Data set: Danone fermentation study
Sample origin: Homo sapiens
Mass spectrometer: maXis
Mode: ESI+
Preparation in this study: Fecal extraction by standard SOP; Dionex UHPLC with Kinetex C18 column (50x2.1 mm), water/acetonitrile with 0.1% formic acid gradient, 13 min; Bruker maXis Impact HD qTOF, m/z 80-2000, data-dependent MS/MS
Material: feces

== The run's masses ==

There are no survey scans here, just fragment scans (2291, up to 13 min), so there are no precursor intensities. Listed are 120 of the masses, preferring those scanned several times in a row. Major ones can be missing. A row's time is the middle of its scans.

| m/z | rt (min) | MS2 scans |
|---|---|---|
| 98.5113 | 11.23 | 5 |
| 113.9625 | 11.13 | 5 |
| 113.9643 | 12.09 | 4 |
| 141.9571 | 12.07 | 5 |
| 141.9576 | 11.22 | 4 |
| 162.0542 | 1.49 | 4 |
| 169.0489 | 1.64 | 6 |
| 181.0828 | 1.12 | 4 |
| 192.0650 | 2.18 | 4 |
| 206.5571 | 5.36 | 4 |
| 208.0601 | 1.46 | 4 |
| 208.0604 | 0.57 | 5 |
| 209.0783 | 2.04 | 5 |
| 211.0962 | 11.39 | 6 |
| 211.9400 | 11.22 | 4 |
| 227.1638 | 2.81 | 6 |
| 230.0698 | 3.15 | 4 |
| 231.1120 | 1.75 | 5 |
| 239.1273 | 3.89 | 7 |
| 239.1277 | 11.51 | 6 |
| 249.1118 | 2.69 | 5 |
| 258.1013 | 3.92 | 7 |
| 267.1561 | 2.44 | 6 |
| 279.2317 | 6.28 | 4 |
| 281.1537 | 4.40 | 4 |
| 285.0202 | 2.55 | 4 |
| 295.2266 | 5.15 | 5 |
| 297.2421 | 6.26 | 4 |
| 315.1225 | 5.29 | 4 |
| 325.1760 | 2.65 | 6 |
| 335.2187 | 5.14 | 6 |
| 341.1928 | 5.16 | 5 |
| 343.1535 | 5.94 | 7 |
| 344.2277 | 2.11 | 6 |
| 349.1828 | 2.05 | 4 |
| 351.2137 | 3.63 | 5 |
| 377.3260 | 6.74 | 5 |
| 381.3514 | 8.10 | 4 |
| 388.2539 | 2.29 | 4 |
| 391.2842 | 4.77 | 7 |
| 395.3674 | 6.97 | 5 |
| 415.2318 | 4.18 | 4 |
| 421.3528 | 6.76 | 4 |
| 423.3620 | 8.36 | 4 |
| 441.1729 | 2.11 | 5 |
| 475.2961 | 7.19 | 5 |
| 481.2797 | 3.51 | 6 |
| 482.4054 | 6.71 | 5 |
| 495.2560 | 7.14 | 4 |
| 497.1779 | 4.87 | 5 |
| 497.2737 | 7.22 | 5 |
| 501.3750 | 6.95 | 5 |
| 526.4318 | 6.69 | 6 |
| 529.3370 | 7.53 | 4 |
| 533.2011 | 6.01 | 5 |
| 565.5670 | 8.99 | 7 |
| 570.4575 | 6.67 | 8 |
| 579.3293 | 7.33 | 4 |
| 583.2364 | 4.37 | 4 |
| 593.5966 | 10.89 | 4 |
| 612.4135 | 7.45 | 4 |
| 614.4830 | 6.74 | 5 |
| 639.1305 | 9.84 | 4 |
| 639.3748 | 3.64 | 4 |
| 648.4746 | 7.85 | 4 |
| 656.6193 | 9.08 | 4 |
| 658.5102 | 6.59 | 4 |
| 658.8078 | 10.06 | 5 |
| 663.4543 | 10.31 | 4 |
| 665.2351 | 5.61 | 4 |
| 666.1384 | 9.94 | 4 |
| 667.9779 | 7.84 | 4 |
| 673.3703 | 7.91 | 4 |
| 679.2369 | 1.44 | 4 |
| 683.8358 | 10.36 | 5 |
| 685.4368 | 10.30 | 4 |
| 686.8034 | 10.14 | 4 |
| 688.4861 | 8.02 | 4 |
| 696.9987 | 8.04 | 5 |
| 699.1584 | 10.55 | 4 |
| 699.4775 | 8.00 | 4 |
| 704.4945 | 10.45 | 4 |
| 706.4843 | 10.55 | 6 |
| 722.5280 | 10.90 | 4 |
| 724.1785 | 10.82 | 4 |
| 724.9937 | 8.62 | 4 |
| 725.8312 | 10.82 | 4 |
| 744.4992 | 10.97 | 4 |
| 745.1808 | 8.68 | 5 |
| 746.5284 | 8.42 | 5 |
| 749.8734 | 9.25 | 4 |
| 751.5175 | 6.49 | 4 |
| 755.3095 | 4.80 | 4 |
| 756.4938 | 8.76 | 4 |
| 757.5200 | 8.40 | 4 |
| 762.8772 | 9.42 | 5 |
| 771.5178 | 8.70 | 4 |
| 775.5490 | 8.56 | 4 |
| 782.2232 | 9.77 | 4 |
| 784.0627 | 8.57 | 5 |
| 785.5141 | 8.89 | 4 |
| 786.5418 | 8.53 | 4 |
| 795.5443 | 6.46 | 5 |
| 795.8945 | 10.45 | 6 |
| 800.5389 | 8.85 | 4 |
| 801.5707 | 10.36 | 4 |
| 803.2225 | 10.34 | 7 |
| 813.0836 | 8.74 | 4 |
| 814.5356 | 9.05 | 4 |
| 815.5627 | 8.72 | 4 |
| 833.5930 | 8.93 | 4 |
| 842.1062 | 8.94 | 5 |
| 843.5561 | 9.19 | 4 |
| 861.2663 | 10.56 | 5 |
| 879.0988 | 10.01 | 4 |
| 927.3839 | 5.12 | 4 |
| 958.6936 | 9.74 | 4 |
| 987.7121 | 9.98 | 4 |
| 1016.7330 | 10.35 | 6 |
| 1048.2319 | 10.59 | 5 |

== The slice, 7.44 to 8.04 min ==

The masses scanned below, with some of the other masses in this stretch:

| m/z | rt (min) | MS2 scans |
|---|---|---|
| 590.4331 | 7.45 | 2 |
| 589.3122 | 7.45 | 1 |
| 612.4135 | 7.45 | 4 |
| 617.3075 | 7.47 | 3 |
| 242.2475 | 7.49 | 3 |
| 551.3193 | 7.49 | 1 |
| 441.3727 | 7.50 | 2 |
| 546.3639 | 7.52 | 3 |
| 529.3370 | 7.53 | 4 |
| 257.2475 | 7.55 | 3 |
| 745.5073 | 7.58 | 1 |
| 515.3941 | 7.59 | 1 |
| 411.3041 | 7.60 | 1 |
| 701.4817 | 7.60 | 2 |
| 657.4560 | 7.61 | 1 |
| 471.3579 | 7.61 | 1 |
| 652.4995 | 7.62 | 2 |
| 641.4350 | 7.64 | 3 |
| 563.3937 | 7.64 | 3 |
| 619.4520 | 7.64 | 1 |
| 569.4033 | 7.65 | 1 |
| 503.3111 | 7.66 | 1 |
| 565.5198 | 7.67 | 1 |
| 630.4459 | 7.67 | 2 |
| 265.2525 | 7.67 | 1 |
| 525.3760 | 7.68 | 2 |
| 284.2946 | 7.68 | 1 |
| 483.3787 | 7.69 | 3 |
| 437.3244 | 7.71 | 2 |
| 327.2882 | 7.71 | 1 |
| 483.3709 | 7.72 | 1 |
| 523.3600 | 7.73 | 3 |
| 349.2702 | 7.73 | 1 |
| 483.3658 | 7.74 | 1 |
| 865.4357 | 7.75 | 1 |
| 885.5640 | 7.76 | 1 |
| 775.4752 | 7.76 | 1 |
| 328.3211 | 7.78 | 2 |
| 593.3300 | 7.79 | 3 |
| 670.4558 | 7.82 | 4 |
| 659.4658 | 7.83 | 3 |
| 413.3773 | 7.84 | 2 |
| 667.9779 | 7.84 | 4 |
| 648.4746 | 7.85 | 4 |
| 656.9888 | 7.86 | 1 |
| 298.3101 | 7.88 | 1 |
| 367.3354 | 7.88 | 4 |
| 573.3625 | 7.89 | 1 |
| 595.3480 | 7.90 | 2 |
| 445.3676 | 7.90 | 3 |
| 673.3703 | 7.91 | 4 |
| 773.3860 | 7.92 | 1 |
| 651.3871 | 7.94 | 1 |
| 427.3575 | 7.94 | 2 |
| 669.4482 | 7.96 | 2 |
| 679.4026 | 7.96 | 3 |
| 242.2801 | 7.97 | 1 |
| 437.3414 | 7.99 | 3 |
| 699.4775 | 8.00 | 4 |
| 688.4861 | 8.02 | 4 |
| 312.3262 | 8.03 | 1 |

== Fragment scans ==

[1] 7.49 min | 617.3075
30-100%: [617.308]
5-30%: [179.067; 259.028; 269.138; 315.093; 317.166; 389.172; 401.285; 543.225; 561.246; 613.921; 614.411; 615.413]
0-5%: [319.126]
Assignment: Losses from the precursor: C4H8 to 561.246. No formula scored well. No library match.

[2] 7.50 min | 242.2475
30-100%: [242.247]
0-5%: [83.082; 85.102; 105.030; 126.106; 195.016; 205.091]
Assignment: The ion is C15H32NO+. A better scan would help confirm this.

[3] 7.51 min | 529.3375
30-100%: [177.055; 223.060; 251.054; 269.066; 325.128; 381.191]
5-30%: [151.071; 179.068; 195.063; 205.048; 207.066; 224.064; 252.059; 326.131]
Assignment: Ion formula probably C28H49O9+.

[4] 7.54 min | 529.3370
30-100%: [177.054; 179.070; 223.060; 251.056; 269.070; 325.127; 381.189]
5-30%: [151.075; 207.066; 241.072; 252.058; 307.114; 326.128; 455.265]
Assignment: Ion formula probably C28H49O9+.
Fragment ions:
- 151.075: C9H11O2+
- 177.054: C10H9O3+
- 179.070: C10H11O3+
- 207.066: C11H11O4+
- 223.060: C11H11O5+
- 241.072: C11H13O6+
- 251.056: C12H11O6+
- 455.265: C24H39O8+ loss of C4H10O

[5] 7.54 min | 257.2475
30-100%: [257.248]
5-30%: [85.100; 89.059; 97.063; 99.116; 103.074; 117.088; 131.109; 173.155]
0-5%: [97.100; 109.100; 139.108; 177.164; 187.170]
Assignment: The ion is C16H33O2+.

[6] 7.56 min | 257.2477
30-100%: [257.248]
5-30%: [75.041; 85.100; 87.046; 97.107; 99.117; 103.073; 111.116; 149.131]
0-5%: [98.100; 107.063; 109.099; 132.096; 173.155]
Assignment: Ion formula probably C16H33O2+.

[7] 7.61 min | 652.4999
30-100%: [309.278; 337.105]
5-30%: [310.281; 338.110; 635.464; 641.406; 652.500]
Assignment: The ion is C34H70NO10+.

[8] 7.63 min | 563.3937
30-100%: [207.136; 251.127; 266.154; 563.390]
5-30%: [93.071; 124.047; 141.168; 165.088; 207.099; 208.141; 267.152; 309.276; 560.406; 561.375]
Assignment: Low-mass fragments fit 93.071 C7H9+. No formula scored well. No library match.

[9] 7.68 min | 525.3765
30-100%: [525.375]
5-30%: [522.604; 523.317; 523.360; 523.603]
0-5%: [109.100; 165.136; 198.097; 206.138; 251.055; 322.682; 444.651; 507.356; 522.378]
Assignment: Ion formula probably C28H54NaO7+. A better scan would help confirm this.

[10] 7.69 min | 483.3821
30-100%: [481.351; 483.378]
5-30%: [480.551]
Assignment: Ion formula probably C30H52NaO3+. A better scan would help confirm this.

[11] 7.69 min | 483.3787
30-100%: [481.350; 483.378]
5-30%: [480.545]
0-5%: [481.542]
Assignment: Ion formula probably C30H52NaO3+. A better scan would help confirm this.

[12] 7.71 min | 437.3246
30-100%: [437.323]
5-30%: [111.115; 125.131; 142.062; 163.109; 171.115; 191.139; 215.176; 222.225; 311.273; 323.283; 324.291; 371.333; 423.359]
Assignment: Ion formula probably C26H45O5+. A better scan would help confirm this.

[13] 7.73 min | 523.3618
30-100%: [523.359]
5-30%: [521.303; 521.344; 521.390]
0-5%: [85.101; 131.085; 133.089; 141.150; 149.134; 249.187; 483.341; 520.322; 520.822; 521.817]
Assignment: Low-mass fragments fit 131.085 C10H11+, 85.101 C6H13+. No formula scored well. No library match.

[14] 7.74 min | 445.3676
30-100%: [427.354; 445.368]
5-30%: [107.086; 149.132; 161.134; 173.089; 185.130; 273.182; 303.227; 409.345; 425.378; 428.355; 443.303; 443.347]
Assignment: The ion is C29H49O3+.

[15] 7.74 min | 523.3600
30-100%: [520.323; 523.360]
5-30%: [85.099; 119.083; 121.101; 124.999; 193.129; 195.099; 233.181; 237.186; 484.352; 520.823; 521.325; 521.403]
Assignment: Ion formula probably C30H51O7+. A better scan would help confirm this.

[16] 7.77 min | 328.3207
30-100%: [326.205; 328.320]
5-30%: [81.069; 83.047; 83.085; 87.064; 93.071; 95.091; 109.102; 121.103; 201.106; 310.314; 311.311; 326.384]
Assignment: Ion formula probably C20H42NO2+.

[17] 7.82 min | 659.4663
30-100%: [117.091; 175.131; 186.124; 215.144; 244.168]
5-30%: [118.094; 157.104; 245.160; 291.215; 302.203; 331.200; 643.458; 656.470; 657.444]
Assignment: No formula scored well. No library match.

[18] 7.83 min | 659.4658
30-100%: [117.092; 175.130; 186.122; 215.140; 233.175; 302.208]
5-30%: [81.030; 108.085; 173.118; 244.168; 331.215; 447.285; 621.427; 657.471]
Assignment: Low-mass fragments fit 173.118 C9H17O3+. No formula scored well. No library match.

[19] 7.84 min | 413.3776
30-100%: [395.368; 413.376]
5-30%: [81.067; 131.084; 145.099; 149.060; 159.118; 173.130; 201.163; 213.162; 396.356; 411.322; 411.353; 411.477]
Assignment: Ion formula probably C29H49O+.

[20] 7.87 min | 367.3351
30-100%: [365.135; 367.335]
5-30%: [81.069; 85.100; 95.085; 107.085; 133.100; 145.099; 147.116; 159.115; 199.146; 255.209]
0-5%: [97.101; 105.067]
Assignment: The ion is C27H43+. A better scan would help confirm this.

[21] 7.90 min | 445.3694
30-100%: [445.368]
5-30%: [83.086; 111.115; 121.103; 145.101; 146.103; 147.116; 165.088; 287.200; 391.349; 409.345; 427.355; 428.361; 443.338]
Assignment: Ion formula probably C29H49O3+.

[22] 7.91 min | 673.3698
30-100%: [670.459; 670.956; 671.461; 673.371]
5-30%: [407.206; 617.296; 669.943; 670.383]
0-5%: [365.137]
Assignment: Ion formula probably C39H54NaO8+. This ion alone may not settle the call. Much of the strong signal is not assigned to this ion.

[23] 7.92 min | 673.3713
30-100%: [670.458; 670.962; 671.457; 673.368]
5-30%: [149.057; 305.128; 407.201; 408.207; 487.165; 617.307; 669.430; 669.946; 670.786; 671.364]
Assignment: Ion formula probably C39H54NaO8+. This ion alone may not settle the call. Much of the strong signal is not assigned to this ion.

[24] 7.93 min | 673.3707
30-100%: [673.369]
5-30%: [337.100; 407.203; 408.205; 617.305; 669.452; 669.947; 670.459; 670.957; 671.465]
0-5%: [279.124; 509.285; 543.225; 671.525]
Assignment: Ion formula probably C39H54NaO8+. This ion alone may not settle the call.

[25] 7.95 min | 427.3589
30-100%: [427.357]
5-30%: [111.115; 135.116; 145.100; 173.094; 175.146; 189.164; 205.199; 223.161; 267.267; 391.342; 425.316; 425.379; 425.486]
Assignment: Ion formula probably C29H47O2+. A better scan would help confirm this.

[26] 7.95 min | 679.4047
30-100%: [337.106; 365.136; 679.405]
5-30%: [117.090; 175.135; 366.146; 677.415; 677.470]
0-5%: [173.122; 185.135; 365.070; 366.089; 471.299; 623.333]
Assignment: Ion formula probably C37H59O11+. A better scan would help confirm this.
Fragment ions:
- 337.106: C20H17O5+
- 365.136: C22H21O5+
- 366.146: C22H22O5+•
- 679.405: C37H59O11+ precursor

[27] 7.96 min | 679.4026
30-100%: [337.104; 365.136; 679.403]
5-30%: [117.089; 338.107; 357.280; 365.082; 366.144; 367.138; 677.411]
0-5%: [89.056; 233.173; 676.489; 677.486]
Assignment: Ion formula probably C37H59O11+. A better scan would help confirm this.
Fragment ions:
- 357.280: C24H37O2+
- 365.136: C22H21O5+
- 366.144: C22H22O5+•
- 679.403: C37H59O11+ precursor

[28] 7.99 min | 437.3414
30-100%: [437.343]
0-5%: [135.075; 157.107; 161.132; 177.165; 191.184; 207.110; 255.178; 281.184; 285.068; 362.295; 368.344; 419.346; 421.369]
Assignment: Ion formula probably C30H45O2+.

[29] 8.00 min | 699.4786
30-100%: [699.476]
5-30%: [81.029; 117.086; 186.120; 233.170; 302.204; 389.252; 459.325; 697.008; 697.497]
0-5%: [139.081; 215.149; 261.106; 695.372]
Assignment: Ion formula probably C40H68NaO8+. This ion alone may not settle the call.

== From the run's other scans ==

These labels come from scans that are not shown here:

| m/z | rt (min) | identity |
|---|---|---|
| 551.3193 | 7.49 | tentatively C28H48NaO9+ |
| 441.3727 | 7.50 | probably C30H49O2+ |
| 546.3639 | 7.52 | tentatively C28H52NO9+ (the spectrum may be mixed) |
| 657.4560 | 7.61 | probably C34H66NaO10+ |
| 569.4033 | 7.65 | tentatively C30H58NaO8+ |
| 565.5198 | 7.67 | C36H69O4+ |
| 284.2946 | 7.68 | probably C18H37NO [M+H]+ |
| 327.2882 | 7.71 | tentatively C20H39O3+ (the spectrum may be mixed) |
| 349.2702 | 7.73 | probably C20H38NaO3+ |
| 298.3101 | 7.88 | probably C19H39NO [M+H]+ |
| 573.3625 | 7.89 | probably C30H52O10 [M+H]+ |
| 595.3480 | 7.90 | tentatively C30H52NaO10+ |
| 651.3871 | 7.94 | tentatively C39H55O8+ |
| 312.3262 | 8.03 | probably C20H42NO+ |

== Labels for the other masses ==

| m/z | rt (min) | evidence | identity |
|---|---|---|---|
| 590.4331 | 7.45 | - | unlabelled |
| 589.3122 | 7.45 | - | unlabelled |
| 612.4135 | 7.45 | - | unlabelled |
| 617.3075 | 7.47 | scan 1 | unlabelled |
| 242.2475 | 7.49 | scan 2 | probably C15H32NO+ |
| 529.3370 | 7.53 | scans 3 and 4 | tentatively C28H49O9+ |
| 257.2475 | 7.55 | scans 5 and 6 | probably C16H33O2+ |
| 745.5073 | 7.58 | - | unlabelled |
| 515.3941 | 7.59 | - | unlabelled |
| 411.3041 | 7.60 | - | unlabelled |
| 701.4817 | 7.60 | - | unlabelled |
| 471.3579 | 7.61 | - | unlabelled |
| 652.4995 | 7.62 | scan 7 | probably C34H70NO10+ |
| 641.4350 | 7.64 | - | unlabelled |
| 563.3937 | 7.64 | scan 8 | unlabelled |
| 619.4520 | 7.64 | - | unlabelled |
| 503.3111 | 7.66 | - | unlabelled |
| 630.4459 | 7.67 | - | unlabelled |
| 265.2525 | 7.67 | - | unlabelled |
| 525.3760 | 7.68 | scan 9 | tentatively C28H54NaO7+ |
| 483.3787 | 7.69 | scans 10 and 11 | tentatively C30H52NaO3+ |
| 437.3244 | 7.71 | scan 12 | tentatively C26H45O5+ |
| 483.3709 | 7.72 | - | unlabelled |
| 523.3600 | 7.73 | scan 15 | tentatively C30H51O7+ |
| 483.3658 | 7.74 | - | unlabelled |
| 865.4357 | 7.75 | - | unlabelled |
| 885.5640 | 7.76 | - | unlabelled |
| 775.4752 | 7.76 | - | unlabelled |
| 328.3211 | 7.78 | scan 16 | tentatively C20H42NO2+ |
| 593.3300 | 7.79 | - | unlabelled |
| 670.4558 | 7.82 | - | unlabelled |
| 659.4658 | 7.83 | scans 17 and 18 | unlabelled |
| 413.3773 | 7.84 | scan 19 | tentatively C29H49O+ |
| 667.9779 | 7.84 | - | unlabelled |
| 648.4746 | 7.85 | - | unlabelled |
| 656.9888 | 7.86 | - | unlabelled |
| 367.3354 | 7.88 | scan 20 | probably C27H43+ |
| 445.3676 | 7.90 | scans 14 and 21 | probably C29H49O3+ |
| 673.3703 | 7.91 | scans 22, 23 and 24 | tentatively C39H54NaO8+ (the spectrum may be mixed) |
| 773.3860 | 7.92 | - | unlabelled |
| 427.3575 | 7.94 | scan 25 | tentatively C29H47O2+ |
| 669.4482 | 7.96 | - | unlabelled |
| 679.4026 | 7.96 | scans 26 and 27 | tentatively C37H59O11+ |
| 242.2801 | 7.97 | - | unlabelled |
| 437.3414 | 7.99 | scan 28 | tentatively C30H45O2+ |
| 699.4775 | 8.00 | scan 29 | tentatively C40H68NaO8+ |
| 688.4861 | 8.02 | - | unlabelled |